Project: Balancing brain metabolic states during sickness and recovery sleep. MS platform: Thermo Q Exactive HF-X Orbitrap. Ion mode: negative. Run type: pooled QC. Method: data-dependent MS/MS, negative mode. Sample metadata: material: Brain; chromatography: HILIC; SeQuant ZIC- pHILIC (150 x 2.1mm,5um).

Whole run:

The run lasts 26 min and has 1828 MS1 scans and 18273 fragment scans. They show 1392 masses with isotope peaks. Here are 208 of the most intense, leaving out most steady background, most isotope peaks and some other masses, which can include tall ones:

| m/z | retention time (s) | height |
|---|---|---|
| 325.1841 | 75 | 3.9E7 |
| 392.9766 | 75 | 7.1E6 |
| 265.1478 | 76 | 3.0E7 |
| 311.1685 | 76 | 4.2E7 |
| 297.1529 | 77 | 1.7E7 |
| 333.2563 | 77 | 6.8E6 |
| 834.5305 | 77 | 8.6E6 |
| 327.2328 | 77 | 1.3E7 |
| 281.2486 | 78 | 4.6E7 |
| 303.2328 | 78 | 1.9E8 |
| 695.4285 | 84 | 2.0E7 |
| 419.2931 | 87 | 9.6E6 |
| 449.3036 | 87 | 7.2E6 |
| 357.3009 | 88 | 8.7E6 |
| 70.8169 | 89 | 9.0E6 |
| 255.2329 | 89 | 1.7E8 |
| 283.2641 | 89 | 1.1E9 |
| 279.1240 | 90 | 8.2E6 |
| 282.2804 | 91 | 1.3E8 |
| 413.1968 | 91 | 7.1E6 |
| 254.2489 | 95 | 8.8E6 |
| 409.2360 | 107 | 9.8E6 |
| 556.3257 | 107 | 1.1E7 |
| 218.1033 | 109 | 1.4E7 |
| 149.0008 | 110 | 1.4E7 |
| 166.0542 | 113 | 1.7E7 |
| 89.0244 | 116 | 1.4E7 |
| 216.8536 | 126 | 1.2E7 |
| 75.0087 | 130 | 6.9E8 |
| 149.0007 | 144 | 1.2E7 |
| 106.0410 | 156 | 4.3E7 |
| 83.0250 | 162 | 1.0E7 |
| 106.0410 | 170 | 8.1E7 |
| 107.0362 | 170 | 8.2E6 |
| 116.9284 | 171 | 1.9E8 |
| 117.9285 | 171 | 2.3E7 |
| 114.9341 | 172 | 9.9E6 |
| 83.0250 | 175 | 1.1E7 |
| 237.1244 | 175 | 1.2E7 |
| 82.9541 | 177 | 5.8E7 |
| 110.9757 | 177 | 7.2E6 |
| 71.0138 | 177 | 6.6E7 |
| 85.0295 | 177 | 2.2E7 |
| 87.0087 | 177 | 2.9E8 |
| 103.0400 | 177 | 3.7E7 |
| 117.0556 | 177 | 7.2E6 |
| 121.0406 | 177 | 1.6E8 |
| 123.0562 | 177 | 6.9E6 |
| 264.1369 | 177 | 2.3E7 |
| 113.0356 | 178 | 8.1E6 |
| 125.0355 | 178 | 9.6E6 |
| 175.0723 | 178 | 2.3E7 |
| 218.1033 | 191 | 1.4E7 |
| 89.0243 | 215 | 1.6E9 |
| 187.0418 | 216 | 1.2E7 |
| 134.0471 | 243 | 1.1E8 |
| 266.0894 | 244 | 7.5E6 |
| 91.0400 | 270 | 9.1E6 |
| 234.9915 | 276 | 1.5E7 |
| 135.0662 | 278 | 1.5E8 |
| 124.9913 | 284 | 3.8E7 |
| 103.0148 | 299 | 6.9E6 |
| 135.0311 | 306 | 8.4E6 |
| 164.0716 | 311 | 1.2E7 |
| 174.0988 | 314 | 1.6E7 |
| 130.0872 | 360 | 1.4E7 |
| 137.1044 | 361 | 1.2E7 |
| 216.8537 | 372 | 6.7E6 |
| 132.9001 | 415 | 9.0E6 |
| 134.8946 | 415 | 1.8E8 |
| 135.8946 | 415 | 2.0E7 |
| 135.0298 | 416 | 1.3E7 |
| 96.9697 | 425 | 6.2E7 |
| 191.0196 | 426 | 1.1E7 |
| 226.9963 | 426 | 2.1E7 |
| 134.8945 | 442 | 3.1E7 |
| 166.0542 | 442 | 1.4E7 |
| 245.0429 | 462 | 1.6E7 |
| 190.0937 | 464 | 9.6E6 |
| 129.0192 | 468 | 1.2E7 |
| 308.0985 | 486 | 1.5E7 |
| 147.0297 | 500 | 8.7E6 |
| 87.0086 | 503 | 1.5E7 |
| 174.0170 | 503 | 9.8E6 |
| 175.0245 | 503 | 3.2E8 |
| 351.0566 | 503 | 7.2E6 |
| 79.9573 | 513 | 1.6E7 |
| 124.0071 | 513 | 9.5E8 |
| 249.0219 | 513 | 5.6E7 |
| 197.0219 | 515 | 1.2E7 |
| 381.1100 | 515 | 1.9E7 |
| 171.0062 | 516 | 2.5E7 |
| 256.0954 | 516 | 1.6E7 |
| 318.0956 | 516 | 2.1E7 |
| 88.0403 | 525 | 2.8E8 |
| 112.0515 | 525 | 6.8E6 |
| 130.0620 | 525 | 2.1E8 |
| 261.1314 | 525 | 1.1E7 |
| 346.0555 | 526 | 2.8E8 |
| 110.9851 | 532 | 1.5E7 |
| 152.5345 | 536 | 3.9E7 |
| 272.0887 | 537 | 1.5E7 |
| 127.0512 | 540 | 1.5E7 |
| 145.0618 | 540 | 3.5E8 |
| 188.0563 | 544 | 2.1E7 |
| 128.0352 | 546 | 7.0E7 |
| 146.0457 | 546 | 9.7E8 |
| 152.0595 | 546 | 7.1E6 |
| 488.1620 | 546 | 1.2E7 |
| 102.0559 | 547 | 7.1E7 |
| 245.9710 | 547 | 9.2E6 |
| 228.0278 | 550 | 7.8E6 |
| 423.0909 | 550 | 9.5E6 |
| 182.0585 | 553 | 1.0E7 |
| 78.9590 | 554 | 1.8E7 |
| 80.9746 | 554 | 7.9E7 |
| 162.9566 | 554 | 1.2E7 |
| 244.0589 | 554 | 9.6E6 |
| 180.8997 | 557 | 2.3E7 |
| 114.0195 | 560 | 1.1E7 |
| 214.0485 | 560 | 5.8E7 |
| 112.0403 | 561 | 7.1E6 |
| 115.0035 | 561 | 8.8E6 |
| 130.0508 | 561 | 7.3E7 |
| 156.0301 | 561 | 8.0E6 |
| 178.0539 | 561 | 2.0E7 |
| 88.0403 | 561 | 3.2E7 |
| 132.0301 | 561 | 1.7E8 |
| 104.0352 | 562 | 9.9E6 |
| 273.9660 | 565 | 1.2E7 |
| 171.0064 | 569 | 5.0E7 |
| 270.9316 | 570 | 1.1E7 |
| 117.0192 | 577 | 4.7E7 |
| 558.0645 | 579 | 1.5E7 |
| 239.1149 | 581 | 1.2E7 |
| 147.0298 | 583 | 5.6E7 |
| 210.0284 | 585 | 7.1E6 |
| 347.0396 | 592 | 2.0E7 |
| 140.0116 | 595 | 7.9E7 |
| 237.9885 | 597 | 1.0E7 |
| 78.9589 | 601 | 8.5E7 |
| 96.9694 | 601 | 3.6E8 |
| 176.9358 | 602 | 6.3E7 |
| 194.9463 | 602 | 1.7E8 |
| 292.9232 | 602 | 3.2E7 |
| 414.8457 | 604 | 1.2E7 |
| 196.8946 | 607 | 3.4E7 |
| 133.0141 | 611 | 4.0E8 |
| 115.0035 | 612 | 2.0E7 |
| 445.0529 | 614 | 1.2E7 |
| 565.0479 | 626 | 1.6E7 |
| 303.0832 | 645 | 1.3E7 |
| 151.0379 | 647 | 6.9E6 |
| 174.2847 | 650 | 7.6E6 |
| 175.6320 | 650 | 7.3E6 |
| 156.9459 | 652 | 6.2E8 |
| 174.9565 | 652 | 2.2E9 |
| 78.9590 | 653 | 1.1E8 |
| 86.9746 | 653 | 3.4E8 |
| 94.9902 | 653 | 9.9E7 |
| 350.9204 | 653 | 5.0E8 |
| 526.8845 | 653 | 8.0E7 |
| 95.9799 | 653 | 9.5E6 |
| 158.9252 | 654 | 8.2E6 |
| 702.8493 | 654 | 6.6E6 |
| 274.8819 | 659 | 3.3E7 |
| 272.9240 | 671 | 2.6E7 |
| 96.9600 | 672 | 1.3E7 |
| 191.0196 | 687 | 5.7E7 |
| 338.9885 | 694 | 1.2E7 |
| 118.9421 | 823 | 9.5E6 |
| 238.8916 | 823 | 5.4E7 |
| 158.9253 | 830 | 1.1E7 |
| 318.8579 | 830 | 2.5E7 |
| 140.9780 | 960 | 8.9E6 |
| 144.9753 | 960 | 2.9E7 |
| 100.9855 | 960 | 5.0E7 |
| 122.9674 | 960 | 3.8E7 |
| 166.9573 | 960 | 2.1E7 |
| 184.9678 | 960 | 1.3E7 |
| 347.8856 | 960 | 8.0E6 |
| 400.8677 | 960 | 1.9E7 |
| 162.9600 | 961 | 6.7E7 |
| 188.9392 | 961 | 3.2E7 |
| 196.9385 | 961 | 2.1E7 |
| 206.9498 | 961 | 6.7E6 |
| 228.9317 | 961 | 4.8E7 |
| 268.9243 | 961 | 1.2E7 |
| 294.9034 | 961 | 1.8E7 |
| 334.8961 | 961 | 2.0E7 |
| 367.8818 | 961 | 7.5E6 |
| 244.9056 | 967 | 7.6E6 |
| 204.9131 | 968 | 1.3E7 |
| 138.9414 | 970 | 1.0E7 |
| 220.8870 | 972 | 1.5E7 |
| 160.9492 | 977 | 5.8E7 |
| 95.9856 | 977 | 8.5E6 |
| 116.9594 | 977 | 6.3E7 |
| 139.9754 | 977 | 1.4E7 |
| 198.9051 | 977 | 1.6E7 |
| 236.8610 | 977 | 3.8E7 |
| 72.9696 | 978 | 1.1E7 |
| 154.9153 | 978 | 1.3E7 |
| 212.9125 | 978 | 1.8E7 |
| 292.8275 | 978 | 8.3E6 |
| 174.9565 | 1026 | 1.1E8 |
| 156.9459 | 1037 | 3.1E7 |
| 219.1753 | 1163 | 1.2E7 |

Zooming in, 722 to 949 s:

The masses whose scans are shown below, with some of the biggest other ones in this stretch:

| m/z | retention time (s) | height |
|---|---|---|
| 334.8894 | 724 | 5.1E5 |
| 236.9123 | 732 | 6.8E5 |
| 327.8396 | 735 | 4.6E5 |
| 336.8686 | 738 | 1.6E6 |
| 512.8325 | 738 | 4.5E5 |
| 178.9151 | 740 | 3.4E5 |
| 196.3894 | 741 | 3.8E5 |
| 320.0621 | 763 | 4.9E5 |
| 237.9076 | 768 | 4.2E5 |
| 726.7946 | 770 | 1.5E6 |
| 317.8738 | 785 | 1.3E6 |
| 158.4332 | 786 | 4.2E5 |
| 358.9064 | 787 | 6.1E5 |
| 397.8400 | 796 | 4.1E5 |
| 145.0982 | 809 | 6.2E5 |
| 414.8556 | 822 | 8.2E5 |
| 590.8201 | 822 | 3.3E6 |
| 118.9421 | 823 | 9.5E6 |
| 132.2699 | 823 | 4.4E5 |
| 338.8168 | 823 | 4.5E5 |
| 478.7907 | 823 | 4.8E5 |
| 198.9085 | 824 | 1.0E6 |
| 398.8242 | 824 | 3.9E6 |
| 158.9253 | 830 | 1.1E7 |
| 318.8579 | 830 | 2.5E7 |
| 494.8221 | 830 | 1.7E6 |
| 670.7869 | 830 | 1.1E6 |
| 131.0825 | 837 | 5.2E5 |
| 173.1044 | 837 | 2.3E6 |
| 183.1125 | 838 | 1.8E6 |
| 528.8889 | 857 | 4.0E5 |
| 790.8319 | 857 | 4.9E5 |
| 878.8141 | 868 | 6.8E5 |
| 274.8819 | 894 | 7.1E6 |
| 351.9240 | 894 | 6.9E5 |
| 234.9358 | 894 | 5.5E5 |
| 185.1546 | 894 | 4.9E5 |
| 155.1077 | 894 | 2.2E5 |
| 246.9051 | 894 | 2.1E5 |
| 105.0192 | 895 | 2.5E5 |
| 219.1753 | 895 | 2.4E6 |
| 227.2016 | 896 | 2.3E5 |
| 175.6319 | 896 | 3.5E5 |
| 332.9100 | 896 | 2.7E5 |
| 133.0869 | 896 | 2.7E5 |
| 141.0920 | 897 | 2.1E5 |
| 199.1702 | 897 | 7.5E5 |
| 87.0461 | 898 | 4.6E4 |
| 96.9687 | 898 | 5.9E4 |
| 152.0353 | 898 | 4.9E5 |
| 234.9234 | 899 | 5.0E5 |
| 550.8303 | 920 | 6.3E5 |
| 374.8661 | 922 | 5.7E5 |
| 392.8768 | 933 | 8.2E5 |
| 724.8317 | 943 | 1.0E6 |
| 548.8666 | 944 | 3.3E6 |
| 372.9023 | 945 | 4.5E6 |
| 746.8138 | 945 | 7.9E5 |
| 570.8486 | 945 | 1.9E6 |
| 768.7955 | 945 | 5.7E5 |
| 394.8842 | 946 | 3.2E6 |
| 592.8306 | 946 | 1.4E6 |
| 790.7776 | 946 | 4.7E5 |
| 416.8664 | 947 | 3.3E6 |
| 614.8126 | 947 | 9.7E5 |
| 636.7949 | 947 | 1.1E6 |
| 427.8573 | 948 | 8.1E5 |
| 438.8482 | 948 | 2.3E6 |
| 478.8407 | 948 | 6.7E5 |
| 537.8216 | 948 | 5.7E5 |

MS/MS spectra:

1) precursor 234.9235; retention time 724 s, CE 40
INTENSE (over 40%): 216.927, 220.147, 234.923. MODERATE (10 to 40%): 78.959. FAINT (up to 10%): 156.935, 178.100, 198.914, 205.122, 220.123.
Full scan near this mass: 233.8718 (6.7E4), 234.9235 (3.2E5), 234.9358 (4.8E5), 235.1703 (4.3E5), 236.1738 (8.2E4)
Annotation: Likely inorganic or metal-containing ion. The spectrum may be mixed.

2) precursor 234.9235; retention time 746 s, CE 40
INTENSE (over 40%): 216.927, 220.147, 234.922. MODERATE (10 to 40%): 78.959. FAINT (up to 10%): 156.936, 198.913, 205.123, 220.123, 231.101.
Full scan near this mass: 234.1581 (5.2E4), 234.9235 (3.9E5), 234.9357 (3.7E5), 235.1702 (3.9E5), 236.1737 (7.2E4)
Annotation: Likely inorganic or metal-containing ion. The spectrum may be mixed.

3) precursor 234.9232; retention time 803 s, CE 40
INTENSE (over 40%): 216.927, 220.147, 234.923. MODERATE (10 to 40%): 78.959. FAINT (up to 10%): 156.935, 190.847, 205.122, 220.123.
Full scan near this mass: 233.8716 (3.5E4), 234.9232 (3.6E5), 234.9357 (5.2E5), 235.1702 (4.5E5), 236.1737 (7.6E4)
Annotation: Likely inorganic or metal-containing ion. The spectrum may be mixed.

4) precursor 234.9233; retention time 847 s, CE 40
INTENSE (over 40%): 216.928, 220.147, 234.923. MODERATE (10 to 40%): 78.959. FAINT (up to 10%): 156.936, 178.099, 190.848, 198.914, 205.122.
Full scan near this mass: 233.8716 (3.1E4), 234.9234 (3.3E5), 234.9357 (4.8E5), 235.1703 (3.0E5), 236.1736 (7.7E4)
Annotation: Likely inorganic or metal-containing ion. The spectrum may be mixed.

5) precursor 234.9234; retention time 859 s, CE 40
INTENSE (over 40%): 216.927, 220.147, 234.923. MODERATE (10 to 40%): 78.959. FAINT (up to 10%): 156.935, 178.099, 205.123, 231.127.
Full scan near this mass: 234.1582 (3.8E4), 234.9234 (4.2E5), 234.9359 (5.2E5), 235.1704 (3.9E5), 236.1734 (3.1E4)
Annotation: Likely inorganic or metal-containing ion. The spectrum may be mixed.

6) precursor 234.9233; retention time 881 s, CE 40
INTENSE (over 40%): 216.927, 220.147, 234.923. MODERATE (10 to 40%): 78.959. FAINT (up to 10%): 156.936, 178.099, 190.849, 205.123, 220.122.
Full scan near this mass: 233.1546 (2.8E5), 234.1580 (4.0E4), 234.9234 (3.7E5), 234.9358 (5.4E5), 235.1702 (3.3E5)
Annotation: Likely inorganic or metal-containing ion. The spectrum may be mixed.

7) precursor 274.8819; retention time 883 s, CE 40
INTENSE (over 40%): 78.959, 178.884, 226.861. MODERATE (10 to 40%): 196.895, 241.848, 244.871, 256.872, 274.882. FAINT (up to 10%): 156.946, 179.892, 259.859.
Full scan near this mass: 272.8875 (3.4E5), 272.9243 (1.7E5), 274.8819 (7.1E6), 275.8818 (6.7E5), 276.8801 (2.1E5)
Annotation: Likely inorganic or metal-containing ion.

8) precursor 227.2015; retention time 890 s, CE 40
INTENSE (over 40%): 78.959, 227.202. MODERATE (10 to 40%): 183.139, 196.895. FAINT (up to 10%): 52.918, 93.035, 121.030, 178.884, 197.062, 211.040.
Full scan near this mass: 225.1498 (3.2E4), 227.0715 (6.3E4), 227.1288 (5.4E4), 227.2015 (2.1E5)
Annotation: Best ion formula, uncertain: C14H27O2-.

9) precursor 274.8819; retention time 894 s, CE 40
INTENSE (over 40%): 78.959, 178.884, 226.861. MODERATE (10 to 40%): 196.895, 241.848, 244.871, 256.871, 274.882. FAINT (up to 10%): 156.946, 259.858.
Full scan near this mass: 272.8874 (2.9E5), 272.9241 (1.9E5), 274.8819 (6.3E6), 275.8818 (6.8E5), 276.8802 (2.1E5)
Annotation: Likely inorganic or metal-containing ion.

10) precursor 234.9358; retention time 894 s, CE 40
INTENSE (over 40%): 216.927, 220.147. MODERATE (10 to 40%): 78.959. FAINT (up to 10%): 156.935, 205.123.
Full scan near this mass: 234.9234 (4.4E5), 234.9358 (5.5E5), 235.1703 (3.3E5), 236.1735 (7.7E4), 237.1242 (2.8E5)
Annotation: Likely inorganic or metal-containing ion. The spectrum may be mixed.

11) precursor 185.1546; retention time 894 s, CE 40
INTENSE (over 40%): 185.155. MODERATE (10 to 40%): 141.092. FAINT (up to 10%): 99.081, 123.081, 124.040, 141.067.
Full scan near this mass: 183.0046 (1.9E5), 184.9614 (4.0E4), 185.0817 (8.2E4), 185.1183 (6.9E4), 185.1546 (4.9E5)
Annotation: Likely formula C11H22O2 ([M-H]-, ion C11H21O2-).
Peak assignments:
  99.081 = C6H11O- loss of C5H10O
  123.081 = C8H11O-
  141.092 = C8H13O2- loss of C3H8
  185.155 = precursor

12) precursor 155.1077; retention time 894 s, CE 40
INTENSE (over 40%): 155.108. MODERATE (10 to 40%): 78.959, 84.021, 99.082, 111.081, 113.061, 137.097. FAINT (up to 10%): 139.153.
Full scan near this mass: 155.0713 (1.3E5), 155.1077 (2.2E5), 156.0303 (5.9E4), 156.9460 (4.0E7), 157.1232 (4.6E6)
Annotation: The ion is C9H15O2-.
Peak assignments:
  99.082 = C6H11O- loss of C3H4O
  111.081 = C7H11O- loss of C2H4O
  113.061 = C6H9O2- loss of C3H6
  137.097 = C9H13O- loss of H2O
  155.108 = precursor

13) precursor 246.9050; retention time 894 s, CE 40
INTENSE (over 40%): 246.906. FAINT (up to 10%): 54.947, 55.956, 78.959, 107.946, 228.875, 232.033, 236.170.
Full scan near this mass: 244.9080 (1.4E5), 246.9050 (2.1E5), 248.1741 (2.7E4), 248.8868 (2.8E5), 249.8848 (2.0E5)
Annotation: Likely inorganic or metal-containing ion.

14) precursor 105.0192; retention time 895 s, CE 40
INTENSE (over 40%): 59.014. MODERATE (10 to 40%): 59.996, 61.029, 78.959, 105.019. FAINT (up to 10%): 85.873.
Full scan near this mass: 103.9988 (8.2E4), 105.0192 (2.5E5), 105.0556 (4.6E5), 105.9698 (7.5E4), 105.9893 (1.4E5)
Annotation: The ion is C3H5O4-.
Peak assignments:
  59.014 = C2H3O2- loss of CH2O2
  61.029 = C2H5O2- loss of CO2
  105.019 = precursor

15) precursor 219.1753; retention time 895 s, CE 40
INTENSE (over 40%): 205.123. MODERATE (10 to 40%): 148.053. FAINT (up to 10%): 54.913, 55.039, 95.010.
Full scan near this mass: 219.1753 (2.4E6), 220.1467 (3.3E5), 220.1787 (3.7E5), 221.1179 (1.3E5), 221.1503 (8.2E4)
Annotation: Best ion formula, uncertain: C15H23O-. Some main peaks are unassigned, so the spectrum may be mixed.

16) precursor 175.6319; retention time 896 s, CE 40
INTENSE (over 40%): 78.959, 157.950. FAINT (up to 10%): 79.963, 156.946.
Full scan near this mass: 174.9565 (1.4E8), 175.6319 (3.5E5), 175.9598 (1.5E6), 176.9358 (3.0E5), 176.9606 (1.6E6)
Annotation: Likely inorganic or metal-containing ion. The spectrum may be mixed.

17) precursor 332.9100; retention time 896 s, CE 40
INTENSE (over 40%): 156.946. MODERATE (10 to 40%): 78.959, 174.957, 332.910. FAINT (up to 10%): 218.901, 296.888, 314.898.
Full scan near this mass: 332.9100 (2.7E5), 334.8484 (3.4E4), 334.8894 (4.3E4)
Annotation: Likely inorganic or metal-containing ion.

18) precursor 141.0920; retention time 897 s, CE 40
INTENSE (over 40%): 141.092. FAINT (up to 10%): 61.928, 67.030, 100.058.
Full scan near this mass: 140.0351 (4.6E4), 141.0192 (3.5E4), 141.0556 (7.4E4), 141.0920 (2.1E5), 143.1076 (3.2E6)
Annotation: The ion is C8H13O2-.

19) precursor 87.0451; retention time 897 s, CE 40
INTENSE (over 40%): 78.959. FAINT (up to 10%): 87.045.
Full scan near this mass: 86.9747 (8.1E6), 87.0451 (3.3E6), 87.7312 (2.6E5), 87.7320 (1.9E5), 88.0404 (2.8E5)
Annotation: Best ion formula, uncertain: C4H7O2-. Some main peaks are unassigned, so the spectrum may be mixed. The spectrum may be mixed.

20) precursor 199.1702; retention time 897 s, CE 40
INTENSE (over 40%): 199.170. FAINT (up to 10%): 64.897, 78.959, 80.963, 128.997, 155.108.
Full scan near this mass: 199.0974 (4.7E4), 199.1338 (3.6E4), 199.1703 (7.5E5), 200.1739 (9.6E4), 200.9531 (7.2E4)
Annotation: Likely formula C12H24O2 ([M-H]-, ion C12H23O2-).

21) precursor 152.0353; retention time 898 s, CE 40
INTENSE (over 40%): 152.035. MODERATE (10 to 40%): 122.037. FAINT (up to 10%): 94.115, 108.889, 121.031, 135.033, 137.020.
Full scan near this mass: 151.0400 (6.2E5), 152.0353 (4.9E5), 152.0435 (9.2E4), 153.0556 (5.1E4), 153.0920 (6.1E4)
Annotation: Likely formula C7H7NO3 ([M-H]-, ion C7H6NO3-).

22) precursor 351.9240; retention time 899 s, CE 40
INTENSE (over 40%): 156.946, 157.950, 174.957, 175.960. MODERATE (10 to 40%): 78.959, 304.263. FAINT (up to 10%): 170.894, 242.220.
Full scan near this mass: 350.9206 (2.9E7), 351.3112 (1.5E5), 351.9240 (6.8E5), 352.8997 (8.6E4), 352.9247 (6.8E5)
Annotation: Likely inorganic or metal-containing ion.

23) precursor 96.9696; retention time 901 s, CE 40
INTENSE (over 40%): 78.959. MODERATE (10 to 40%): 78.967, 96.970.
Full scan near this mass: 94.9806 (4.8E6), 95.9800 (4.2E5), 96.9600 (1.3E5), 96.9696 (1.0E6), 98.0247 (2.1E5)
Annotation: Likely inorganic or metal-containing ion.

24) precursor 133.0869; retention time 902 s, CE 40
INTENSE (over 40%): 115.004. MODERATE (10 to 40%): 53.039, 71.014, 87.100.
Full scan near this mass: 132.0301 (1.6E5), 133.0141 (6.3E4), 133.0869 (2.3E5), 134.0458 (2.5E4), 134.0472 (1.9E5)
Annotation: Likely formula C6H14O3 ([M-H]-, ion C6H13O3-).

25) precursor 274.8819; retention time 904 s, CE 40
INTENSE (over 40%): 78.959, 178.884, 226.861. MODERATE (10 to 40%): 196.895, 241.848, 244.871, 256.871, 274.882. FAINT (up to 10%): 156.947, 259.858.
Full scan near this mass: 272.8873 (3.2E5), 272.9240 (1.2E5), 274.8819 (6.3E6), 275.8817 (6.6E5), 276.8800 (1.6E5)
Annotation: Likely inorganic or metal-containing ion.

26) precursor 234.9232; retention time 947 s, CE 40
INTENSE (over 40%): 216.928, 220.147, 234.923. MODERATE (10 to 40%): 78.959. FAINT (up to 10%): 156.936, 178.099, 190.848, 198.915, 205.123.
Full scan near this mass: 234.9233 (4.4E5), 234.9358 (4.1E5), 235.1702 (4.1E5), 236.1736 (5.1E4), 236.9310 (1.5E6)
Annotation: Likely inorganic or metal-containing ion. The spectrum may be mixed.

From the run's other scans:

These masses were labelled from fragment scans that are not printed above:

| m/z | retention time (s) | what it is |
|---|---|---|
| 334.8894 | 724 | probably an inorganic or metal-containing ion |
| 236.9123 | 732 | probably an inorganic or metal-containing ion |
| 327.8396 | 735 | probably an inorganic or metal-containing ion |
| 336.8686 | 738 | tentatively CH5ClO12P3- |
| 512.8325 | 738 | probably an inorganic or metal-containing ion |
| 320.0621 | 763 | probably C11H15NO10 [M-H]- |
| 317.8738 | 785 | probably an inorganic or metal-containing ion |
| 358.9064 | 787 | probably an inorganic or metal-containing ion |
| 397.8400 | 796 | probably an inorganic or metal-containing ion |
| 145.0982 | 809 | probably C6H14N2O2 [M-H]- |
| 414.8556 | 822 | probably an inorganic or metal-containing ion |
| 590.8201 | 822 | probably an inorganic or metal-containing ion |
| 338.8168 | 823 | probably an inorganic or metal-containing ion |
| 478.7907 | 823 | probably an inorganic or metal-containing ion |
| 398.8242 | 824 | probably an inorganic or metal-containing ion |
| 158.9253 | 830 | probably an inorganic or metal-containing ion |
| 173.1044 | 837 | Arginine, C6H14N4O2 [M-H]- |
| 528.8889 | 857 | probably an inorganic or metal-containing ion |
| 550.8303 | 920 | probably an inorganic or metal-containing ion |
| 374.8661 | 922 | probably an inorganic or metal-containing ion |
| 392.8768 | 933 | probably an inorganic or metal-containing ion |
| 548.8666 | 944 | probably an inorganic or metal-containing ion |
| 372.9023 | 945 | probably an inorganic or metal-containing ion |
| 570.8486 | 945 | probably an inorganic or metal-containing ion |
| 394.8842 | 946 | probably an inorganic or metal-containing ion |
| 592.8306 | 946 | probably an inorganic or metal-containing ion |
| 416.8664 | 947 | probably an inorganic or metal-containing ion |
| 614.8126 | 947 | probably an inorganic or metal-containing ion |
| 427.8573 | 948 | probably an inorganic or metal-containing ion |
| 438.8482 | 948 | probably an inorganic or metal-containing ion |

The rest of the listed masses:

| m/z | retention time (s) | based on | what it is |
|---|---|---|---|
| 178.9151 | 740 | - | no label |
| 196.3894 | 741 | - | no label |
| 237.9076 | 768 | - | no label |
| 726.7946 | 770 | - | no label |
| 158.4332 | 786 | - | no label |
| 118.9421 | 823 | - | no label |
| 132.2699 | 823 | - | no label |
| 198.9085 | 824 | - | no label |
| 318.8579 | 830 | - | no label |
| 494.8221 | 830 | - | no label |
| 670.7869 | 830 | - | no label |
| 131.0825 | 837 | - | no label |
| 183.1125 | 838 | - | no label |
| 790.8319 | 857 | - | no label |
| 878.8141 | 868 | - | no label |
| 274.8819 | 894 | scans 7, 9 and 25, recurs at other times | probably an inorganic or metal-containing ion (perhaps background, or a peak's tail) |
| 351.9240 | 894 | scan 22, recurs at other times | probably an inorganic or metal-containing ion (perhaps background, or a peak's tail) |
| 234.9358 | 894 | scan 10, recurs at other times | probably an inorganic or metal-containing ion (perhaps background, or a peak's tail) |
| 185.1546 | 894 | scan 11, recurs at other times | probably C11H22O2 [M-H]- (perhaps background, or a peak's tail) |
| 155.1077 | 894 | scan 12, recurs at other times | C9H15O2- (perhaps background, or a peak's tail) |
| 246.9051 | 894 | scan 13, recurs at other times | probably an inorganic or metal-containing ion (perhaps background, or a peak's tail) |
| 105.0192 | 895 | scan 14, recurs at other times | C3H5O4- (perhaps background, or a peak's tail) |
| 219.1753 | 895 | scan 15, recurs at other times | tentatively C15H23O- (the spectrum may be mixed) (perhaps background, or a peak's tail) |
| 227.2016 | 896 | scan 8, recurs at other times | tentatively C14H27O2- (perhaps background, or a peak's tail) |
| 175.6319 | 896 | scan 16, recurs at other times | probably an inorganic or metal-containing ion (perhaps background, or a peak's tail) |
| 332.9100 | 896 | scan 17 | probably an inorganic or metal-containing ion |
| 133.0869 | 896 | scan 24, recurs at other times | probably C6H14O3 [M-H]- (perhaps background, or a peak's tail) |
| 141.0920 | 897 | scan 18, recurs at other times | probably C8H13O2- (perhaps background, or a peak's tail) |
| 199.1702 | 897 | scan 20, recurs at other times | probably C12H24O2 [M-H]- (perhaps background, or a peak's tail) |
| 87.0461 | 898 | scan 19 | tentatively C4H7O2- (the spectrum may be mixed) |
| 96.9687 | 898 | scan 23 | probably an inorganic or metal-containing ion |
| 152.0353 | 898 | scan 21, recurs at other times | probably C7H7NO3 [M-H]- (perhaps background, or a peak's tail) |
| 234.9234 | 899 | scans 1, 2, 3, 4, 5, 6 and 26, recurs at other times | probably an inorganic or metal-containing ion (perhaps background, or a peak's tail) |
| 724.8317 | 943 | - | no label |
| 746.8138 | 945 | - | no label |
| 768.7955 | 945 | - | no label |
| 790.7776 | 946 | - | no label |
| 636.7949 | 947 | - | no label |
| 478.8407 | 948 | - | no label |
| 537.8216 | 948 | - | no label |